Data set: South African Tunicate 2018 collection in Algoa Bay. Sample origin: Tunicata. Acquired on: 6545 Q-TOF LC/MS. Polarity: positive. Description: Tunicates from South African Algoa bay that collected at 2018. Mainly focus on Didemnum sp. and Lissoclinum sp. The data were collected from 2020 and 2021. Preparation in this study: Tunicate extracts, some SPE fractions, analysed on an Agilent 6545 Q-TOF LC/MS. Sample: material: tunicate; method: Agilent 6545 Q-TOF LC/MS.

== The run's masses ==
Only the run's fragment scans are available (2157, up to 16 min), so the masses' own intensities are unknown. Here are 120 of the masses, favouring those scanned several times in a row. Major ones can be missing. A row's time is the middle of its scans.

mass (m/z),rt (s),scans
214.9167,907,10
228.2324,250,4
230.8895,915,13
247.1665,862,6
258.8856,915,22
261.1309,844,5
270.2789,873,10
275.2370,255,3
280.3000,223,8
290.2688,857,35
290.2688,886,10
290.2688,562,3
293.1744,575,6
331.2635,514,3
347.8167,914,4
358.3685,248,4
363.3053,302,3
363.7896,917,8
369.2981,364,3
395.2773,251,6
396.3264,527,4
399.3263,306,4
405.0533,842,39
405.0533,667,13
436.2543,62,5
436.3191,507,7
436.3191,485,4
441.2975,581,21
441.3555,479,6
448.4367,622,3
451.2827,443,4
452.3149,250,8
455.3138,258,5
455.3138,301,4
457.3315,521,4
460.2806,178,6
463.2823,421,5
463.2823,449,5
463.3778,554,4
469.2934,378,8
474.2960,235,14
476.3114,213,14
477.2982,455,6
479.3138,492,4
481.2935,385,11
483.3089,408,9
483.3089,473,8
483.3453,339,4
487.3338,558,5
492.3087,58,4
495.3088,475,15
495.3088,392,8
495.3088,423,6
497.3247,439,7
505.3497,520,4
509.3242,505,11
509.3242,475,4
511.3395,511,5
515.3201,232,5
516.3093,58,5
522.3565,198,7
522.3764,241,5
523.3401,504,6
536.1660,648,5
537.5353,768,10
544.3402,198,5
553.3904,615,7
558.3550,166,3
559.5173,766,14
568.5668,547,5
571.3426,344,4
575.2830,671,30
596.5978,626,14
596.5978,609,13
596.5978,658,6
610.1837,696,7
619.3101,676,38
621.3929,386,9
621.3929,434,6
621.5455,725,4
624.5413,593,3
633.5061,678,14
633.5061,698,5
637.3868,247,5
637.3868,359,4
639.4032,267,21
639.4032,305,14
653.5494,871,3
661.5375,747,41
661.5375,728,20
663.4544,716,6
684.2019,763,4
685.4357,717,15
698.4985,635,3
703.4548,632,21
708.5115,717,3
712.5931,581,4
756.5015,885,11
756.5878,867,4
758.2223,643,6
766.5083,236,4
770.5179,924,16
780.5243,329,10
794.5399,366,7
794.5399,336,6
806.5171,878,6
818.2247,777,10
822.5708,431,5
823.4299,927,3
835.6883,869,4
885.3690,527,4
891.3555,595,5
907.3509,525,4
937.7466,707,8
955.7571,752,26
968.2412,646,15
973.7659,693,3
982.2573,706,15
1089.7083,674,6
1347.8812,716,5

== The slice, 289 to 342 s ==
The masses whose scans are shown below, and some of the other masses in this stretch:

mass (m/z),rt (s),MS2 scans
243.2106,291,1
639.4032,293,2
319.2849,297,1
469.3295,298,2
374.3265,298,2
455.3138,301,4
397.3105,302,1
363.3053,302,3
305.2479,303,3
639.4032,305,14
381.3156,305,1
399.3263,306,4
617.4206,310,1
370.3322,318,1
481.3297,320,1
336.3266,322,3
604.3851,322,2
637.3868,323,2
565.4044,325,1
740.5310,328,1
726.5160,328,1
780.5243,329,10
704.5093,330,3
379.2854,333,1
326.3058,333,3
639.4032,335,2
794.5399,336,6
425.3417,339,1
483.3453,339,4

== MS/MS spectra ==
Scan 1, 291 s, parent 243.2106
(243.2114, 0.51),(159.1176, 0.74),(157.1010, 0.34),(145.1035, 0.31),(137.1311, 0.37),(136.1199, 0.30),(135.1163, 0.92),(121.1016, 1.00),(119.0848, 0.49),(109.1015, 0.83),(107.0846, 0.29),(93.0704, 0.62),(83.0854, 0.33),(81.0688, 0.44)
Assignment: The ion is C18H27+.
Peaks:
81.0688: C6H9+
83.0854: C6H11+
93.0704: C7H9+
107.0846: C8H11+
109.1015: C8H13+
119.0848: C9H11+
121.1016: C9H13+
135.1163: C10H15+
157.1010: C12H13+
243.2114: precursor

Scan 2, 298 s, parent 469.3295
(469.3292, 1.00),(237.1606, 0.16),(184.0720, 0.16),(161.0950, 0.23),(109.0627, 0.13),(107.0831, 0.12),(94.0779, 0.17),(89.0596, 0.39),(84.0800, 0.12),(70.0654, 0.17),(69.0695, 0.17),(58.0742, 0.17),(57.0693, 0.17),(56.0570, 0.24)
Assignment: Fragments with one fitting formula: 89.0596 C4H9O2+, 84.0800 C5H10N+, 70.0654 C4H8N+, 69.0695 C5H9+, 57.0693 C4H9+. Often a marker: 89.0596 (polyethylene glycol unit), 84.0800 (lysine or pipecolate immonium), 70.0654 (proline immonium); isomers are possible.

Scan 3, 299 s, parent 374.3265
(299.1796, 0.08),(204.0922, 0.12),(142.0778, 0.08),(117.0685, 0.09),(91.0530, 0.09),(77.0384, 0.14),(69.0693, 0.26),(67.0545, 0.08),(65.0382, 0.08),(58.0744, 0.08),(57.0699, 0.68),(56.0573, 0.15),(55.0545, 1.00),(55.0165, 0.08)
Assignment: Ion formula probably C21H44NO4+.
Peaks:
55.0545: C4H7+
57.0699: C4H9+
65.0382: C5H5+
67.0545: C5H7+
69.0693: C5H9+
77.0384: C6H5+
91.0530: C7H7+

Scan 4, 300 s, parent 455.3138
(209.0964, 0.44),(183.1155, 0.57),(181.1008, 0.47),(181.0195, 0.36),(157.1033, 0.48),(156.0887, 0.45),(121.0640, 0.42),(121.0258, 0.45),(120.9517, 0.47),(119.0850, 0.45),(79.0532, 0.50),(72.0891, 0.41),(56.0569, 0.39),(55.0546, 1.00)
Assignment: Fragments with one fitting formula: 119.0850 C9H11+, 79.0532 C6H7+, 55.0546 C4H7+.

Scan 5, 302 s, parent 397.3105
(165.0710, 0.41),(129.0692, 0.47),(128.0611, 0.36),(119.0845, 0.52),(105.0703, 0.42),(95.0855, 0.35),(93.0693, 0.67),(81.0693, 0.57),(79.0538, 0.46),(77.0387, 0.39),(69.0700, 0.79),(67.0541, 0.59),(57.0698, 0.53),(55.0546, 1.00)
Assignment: Fragments with one fitting formula: 129.0692 C10H9+, 119.0845 C9H11+, 105.0703 C8H9+, 95.0855 C7H11+, 93.0693 C7H9+, 81.0693 C6H9+, 79.0538 C6H7+, 77.0387 C6H5+, 69.0700 C5H9+, 67.0541 C5H7+, 57.0698 C4H9+, 55.0546 C4H7+.

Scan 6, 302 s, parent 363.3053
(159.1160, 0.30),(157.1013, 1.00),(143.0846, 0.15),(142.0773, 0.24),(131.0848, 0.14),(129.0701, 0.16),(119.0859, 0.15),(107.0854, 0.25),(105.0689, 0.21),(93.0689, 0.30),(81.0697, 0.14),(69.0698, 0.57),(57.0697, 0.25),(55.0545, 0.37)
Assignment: Ion formula probably C27H39+. A better scan would help confirm this.
Peaks:
55.0545: C4H7+
57.0697: C4H9+
69.0698: C5H9+
81.0697: C6H9+
93.0689: C7H9+
105.0689: C8H9+
107.0854: C8H11+
119.0859: C9H11+
129.0701: C10H9+
131.0848: C10H11+
142.0773: C11H10+•
143.0846: C11H11+
157.1013: C12H13+
159.1160: C12H15+

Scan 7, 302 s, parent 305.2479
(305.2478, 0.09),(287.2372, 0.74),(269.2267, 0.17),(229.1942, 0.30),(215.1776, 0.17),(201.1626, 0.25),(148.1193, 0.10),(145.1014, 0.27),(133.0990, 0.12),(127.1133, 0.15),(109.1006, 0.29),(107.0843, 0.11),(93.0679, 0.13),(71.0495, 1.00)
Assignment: The ion is C20H33O2+.
Peaks:
71.0495: C4H7O+
107.0843: C8H11+
109.1006: C8H13+
145.1014: C11H13+
201.1626: C15H21+
229.1942: C17H25+
269.2267: C20H29+
287.2372: C20H31O+
305.2478: precursor
Ranked candidates for C20H32O2 [M+H]+:
10% oryzalexin D, C=CC1(C)C=C2C(O)CC3C(C)(C)C(O)CCC3(C)C2CC1
5% Drostanolone, CC1CC2(C)C(CCC3C4CCC(O)C4(C)CCC32)CC1=O
85% other

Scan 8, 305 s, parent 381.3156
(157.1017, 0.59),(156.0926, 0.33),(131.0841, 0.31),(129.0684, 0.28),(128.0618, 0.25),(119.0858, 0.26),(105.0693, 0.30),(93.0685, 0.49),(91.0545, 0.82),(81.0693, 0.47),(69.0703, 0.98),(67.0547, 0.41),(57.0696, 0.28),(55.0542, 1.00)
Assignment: Ion formula probably C27H41O+.
Peaks:
55.0542: C4H7+
57.0696: C4H9+
67.0547: C5H7+
69.0703: C5H9+
81.0693: C6H9+
91.0545: C7H7+
105.0693: C8H9+
119.0858: C9H11+
128.0618: C10H8+•
156.0926: C12H12+•
157.1017: C12H13+
Ranked candidates:
14% CC(C)CCCC(C)C1CCC2C3C=CC4=CC(=O)C=CC4(C)C3CCC12C as [M+H]+
4% CC(C)C(=O)CCC(C)C1CCC2C3C(O)C=C4CC(O)CCC4(C)C3CCC12C as [M+H-2H2O]+
82% other

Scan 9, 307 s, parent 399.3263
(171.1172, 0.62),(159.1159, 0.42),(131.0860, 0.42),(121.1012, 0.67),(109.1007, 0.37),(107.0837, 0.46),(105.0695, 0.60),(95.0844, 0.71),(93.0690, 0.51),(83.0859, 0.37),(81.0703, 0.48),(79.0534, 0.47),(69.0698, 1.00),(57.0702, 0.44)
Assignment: The ion is C27H43O2+.
Peaks:
57.0702: C4H9+
69.0698: C5H9+
79.0534: C6H7+
81.0703: C6H9+
83.0859: C6H11+
93.0690: C7H9+
95.0844: C7H11+
105.0695: C8H9+
109.1007: C8H13+
121.1012: C9H13+
131.0860: C10H11+
159.1159: C12H15+
171.1172: C13H15+
Ranked candidates for C27H42O2 [M+H]+:
6% 9,10-seco-5,7,10(19),22-cholestatetraene-1,3-diol, C=C1C(=CC=C2CCCC3(C)C2CCC3C(C)C=CCC(C)C)CC(O)CC1O
5% C=C1C(=CC=C2C=CCC3(C)C2CCC3C(C)CCCC(C)(C)O)CCCC1O
5% CC(=CCCC(C)C)C1CCC2C3CC(=O)C4CC(=O)CCC4(C)C3CCC12C
4% CC(C)C(C)C=CC(C)C1CCC2C(=CC=C3CC(O)CCC3=O)CCCC21C
80% other

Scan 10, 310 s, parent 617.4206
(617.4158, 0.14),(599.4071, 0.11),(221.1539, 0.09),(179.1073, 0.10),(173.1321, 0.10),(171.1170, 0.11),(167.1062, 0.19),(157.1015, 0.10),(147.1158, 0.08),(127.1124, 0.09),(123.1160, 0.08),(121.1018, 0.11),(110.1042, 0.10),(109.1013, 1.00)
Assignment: C40H57O5+; most likely C40H56O5 as [M+H]+. No structure assigned. Class: Prenol lipids.
Peaks:
109.1013: C8H13+
121.1018: C9H13+
123.1160: C9H15+
127.1124: C8H15O+
147.1158: C11H15+
157.1015: C12H13+
167.1062: C10H15O2+
171.1170: C13H15+
173.1321: C13H17+
221.1539: C14H21O2+
599.4071: C40H55O4+
617.4158: precursor
Ranked candidates for C40H56O5 [M+H]+:
38% Fucoxanthinol, CC(C=C=C1C(C)(C)CC(O)CC1(C)O)=CC=CC(C)=CC=CC=C(C)C=CC=C(C)C(=O)CC12OC1(C)CC(O)CC2(C)C
62% other

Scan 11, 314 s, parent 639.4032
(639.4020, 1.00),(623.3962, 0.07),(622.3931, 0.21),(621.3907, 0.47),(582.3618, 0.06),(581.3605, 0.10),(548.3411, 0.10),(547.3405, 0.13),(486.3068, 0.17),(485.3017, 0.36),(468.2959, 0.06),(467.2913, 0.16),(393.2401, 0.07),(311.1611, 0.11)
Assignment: C40H56NaO5+; most likely C40H56O5 as [M+Na]+. No structure assigned. Class: Prenol lipids.
Peaks:
311.1611: C18H24NaO3+
621.3907: C40H54NaO4+
639.4020: precursor
Ranked candidates for C40H56O5 [M+Na]+:
14% Fucoxanthinol, CC(C=C=C1C(C)(C)CC(O)CC1(C)O)=CC=CC(C)=CC=CC=C(C)C=CC=C(C)C(=O)CC12OC1(C)CC(O)CC2(C)C
3% Allenicmytiloxanthin, CC(C=C=C1C(C)(C)CC(O)CC1(C)O)=CC=CC(C)=CC=CC=C(C)C=CC=C(C)C(O)=CC(=O)C1(C)CC(O)CC1(C)C
83% other

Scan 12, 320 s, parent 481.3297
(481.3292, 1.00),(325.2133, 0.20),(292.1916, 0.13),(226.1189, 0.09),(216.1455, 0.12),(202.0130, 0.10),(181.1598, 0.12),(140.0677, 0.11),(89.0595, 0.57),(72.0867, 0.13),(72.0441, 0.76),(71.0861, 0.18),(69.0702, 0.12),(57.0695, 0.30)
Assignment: Fragments with one fitting formula: 89.0595 C4H9O2+, 72.0441 C3H6NO+, 71.0861 C5H11+, 69.0702 C5H9+, 57.0695 C4H9+. Often a marker: 89.0595 (polyethylene glycol unit); isomers are possible.

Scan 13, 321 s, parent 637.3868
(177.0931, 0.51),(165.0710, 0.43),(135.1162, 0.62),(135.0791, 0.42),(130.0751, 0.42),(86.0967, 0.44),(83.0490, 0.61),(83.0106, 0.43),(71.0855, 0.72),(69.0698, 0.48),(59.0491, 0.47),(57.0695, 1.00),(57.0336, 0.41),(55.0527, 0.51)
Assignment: Fragments with one fitting formula: 135.1162 C10H15+, 86.0967 C5H12N+, 83.0490 C5H7O+, 71.0855 C5H11+, 69.0698 C5H9+, 59.0491 C3H7O+, 57.0695 C4H9+, 57.0336 C3H5O+.

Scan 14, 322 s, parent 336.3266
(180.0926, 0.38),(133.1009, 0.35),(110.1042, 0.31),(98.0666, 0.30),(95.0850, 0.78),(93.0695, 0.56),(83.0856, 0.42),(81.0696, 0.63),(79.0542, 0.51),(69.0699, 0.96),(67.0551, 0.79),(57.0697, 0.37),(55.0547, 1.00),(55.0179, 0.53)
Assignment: The ion is C22H42NO+. A better scan would help confirm this.
Peaks:
55.0179: C3H3O+
55.0547: C4H7+
57.0697: C4H9+
69.0699: C5H9+
79.0542: C6H7+
81.0696: C6H9+
83.0856: C6H11+
93.0695: C7H9+
95.0850: C7H11+
133.1009: C10H13+

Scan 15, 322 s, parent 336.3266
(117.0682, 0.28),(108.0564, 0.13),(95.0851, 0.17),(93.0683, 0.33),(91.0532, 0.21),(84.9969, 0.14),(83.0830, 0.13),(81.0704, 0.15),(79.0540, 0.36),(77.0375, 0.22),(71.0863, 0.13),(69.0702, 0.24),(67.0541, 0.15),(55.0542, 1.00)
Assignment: Ion formula probably C22H42NO+.
Peaks:
55.0542: C4H7+
67.0541: C5H7+
69.0702: C5H9+
71.0863: C5H11+
77.0375: C6H5+
79.0540: C6H7+
81.0704: C6H9+
91.0532: C7H7+
95.0851: C7H11+
108.0564: C7H8O+•

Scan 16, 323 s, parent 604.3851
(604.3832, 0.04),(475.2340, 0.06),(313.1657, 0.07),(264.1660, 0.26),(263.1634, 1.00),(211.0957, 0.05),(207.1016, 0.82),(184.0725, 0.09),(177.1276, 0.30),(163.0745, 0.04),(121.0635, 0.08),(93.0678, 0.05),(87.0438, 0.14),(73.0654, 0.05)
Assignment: Likely Cc1cc(CCC(=O)OCCOCCOCCOC(=O)CCc2cc(C)c(O)c(C(C)(C)C)c2)cc(C(C)(C)C)c1O (C34H50O8, [M+NH4]+). Class: Benzene and substituted derivatives.
Peaks:
73.0654: C4H9O+
87.0438: C4H7O2+
121.0635: C8H9O+
177.1276: C12H17O+ from *Cc1cc(C)c(O)c(C(C)(C)C)c1
207.1016: C12H15O3+
211.0957: C11H15O4+
263.1634: C16H23O3+ from *CCOC(=O)CCc1cc(C)c(O)c(C(C)(C)C)c1
475.2340: C26H35O8+
604.3832: precursor
Ranked candidates for C34H50O8 [M+NH4]+:
71% Cc1cc(CCC(=O)OCCOCCOCCOC(=O)CCc2cc(C)c(O)c(C(C)(C)C)c2)cc(C(C)(C)C)c1O
5% Cc1cc(O)c(C(C)(C)C)cc1CCC(=O)OCCOCCOCCOC(=O)CCc1cc(C(C)(C)C)c(O)cc1C
24% other

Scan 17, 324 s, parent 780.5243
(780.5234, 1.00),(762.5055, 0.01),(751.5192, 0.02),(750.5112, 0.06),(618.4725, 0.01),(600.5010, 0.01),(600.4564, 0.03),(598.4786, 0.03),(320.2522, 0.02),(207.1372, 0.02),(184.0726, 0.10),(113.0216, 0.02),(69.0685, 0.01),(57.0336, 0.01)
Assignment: Neutral losses: CH2O to 750.5112, C6H10O5 to 618.4725, C6H12O6 to 600.4564. Fragments with one fitting formula: 57.0336 C3H5O+.

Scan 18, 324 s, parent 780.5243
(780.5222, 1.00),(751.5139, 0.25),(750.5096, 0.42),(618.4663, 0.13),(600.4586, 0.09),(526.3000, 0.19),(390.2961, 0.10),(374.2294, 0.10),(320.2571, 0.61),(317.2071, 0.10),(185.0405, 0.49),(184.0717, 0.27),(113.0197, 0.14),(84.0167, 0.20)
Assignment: Neutral losses: CH2O to 750.5096, C6H12O6 to 600.4586.

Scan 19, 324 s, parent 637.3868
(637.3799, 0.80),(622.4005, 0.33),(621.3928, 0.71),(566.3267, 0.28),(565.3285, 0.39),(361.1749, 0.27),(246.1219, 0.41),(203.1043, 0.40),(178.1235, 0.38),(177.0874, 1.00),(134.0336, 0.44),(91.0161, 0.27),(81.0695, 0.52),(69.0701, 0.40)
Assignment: Fragments with one fitting formula: 81.0695 C6H9+, 69.0701 C5H9+.

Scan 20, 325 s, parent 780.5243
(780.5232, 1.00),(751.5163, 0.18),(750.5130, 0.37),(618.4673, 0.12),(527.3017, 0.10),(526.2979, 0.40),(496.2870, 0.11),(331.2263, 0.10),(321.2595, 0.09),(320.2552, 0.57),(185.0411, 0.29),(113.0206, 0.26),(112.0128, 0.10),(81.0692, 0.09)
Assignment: Neutral losses: CH2O to 750.5130, C6H10O5 to 618.4673. Fragments with one fitting formula: 81.0692 C6H9+.

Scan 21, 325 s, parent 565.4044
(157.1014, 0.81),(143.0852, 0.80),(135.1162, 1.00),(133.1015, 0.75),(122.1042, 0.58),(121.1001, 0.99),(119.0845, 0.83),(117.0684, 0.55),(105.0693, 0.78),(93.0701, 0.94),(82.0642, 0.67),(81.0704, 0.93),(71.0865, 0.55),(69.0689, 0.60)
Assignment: Ion formula probably C40H53O2+.
Peaks:
69.0689: C5H9+
81.0704: C6H9+
93.0701: C7H9+
105.0693: C8H9+
119.0845: C9H11+
121.1001: C9H13+
133.1015: C10H13+
135.1162: C10H15+
143.0852: C11H11+
157.1014: C12H13+
Ranked candidates for C40H52O2 [M+H]+:
10% Canthaxanthin (Euglenanone), CC(C=CC=C(C)C=CC1=C(C)C(=O)CCC1(C)C)=CC=CC=C(C)C=CC=C(C)C=CC1=C(C)C(=O)CCC1(C)C
90% other

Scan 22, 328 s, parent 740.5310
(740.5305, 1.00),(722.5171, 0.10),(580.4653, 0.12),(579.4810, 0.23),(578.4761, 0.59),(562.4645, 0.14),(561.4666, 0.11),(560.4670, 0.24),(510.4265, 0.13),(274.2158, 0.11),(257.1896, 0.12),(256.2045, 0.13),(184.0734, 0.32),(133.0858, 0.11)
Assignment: Neutral losses: H2O to 722.5171, C6H10O5 to 578.4761, C6H12O6 to 560.4670. Fragments with one fitting formula: 133.0858 C6H13O3+. Often a marker: 133.0858 (polyethylene glycol unit); isomers are possible.

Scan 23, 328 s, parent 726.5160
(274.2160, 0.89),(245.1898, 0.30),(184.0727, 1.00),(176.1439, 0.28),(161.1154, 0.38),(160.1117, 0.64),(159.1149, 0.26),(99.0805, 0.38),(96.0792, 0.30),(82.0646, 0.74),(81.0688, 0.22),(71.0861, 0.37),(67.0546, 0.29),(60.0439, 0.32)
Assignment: Fragments with one fitting formula: 160.1117 C11H14N+, 99.0805 C6H11O+, 82.0646 C5H8N+, 81.0688 C6H9+, 71.0861 C5H11+, 67.0546 C5H7+, 60.0439 C2H6NO+.

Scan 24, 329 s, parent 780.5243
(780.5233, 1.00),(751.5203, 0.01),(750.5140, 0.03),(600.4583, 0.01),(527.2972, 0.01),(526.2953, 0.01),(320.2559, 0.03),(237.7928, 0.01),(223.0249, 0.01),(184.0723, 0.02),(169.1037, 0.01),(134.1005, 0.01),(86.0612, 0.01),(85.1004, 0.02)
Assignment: Neutral losses: CH2O to 750.5140, C6H12O6 to 600.4583. Fragments with one fitting formula: 85.1004 C6H13+.

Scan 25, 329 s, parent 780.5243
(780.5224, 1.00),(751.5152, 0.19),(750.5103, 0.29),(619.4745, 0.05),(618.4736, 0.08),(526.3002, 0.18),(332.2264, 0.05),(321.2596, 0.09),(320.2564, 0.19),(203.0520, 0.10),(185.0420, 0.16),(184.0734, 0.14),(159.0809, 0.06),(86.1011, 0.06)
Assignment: Neutral losses: CH2O to 750.5103.

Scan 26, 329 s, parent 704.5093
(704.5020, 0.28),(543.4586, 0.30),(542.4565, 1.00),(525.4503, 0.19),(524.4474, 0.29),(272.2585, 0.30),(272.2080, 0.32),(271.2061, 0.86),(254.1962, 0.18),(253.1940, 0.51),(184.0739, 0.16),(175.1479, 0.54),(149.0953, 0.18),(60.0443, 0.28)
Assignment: Tentatively the lipid HexCer 35:6;O2 (C41H69NO8, [M+H]+).
Peaks:
60.0443: C2H6NO+
149.0953: C10H13O+
175.1479: C13H19+
253.1940: C19H25+
271.2061: C19H27O+
272.2585: C16H34NO2+
524.4474: C35H58NO2+
525.4503: C32H61O5+
542.4565: C35H60NO3+
704.5020: precursor

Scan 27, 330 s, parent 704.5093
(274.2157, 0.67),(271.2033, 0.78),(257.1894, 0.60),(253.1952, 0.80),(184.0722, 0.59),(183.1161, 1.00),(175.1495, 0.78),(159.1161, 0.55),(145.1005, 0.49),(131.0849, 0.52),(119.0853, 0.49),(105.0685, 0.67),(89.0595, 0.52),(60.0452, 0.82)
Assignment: Fragments with one fitting formula: 159.1161 C12H15+, 145.1005 C11H13+, 131.0849 C10H11+, 119.0853 C9H11+, 89.0595 C4H9O2+. Often a marker: 89.0595 (polyethylene glycol unit); isomers are possible.

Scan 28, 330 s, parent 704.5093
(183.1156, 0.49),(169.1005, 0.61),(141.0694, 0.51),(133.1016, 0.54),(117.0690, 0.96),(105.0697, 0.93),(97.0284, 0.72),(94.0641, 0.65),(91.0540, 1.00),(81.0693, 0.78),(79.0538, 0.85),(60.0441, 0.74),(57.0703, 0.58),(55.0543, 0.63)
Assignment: Tentatively the lipid HexCer 35:6;O2 (C41H69NO8, [M+H]+). A better scan would help confirm this.
Peaks:
55.0543: C4H7+
57.0703: C4H9+
60.0441: C2H6NO+
79.0538: C6H7+
81.0693: C6H9+
91.0540: C7H7+
94.0641: C6H8N+
97.0284: C5H5O2+
105.0697: C8H9+
117.0690: C9H9+
133.1016: C10H13+
141.0694: C11H9+
169.1005: C13H13+
183.1156: C14H15+

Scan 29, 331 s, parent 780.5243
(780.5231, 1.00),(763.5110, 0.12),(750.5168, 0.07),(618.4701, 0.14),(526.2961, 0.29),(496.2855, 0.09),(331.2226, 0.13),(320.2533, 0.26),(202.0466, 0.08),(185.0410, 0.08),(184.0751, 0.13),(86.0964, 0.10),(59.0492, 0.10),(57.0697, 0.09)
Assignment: Neutral losses: C6H10O5 to 618.4701. Fragments with one fitting formula: 86.0964 C5H12N+, 59.0492 C3H7O+, 57.0697 C4H9+.

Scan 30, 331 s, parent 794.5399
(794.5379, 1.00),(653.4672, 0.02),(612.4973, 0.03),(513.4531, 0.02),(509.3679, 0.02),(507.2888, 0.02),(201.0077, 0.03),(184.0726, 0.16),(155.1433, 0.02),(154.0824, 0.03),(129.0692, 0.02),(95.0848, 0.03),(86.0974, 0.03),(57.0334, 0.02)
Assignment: Fragments with one fitting formula: 155.1433 C10H19O+, 129.0692 C10H9+, 95.0848 C7H11+, 57.0334 C3H5O+.

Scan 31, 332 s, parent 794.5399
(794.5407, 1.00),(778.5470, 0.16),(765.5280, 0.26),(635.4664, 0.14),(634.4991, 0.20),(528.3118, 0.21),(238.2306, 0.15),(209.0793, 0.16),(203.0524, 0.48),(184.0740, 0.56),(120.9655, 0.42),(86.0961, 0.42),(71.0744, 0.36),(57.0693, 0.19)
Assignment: Fragments with one fitting formula: 86.0961 C5H12N+, 57.0693 C4H9+.

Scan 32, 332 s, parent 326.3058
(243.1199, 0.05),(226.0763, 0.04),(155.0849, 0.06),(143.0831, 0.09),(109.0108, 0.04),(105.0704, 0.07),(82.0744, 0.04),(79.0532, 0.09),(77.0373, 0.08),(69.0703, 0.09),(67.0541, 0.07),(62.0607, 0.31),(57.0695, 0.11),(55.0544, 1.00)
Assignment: C20H40NO2+; most likely C20H39NO2 as [M+H]+. No structure assigned.
Peaks:
55.0544: C4H7+
57.0695: C4H9+
62.0607: C2H8NO+
67.0541: C5H7+
69.0703: C5H9+
79.0532: C6H7+
105.0704: C8H9+

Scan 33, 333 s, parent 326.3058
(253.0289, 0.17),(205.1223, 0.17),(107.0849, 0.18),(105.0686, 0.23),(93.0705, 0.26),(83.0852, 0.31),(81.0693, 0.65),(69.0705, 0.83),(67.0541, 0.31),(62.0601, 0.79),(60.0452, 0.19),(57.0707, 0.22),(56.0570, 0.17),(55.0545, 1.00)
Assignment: NAE 18:1, C20H39NO2, [M+H]+; N-acylethanolamine by its class-specific fragments. The chain is known only by its carbons and double bonds.
Peaks:
55.0545: C4H7+
57.0707: C4H9+
62.0601: C2H8NO+
67.0541: C5H7+
69.0705: C5H9+
81.0693: C6H9+
83.0852: C6H11+
93.0705: C7H9+
107.0849: C8H11+

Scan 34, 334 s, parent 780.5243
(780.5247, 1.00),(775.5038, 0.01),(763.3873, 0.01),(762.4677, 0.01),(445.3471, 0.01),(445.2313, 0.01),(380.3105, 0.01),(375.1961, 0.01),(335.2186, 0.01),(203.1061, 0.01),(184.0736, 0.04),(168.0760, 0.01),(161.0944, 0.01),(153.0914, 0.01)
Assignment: Fragments with one fitting formula: 168.0760 C7H10N3O2+, 153.0914 C9H13O2+.

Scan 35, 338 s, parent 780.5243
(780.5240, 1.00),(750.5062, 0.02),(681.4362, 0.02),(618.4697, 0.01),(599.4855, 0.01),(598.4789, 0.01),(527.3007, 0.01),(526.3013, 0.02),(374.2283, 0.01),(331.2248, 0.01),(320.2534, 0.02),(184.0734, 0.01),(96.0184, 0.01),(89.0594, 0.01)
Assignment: Neutral losses: C6H10O5 to 618.4697. Fragments with one fitting formula: 96.0184 C3H2N3O+, 89.0594 C4H9O2+. Often a marker: 89.0594 (polyethylene glycol unit); isomers are possible.

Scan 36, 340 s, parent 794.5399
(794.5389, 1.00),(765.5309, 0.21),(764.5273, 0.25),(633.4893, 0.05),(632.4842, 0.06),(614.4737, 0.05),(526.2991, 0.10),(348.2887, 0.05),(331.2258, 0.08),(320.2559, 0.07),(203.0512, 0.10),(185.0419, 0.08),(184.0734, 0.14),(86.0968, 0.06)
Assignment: Neutral losses: CH2O to 764.5273, C6H10O5 to 632.4842, C6H12O6 to 614.4737. Fragments with one fitting formula: 86.0968 C5H12N+.

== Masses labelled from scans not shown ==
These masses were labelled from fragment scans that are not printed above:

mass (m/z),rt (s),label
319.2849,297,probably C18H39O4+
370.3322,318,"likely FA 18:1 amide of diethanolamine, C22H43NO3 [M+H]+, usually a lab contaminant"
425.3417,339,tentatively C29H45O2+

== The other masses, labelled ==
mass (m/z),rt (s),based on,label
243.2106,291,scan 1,C18H27+
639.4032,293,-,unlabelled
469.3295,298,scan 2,unlabelled
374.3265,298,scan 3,tentatively C21H44NO4+
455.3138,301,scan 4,unlabelled
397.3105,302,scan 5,unlabelled
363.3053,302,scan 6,tentatively C27H39+
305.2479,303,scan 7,C20H33O2+
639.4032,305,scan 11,probably C40H56O5 [M+Na]+
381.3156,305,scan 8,tentatively C27H41O+
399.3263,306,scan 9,C27H43O2+
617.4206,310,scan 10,probably C40H56O5 [M+H]+
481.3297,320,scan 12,unlabelled
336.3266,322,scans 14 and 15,probably C22H42NO+
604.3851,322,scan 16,"likely Cc1cc(CCC(=O)OCCOCCOCCOC(=O)CCc2cc(C)c(O)c(C(C)(C)C)c2)cc(C(C)(C)C)c1O, C34H50O8 [M+NH4]+, usually a lab contaminant"
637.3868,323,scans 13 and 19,unlabelled
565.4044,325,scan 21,tentatively C40H53O2+
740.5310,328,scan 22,unlabelled
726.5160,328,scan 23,unlabelled
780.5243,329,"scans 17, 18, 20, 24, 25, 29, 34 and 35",unlabelled
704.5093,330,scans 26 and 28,"tentatively HexCer 35:6;O2, C41H69NO8 [M+H]+"
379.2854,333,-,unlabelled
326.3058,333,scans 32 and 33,"NAE 18:1, C20H39NO2 [M+H]+"
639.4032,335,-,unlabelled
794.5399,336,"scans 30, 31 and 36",unlabelled
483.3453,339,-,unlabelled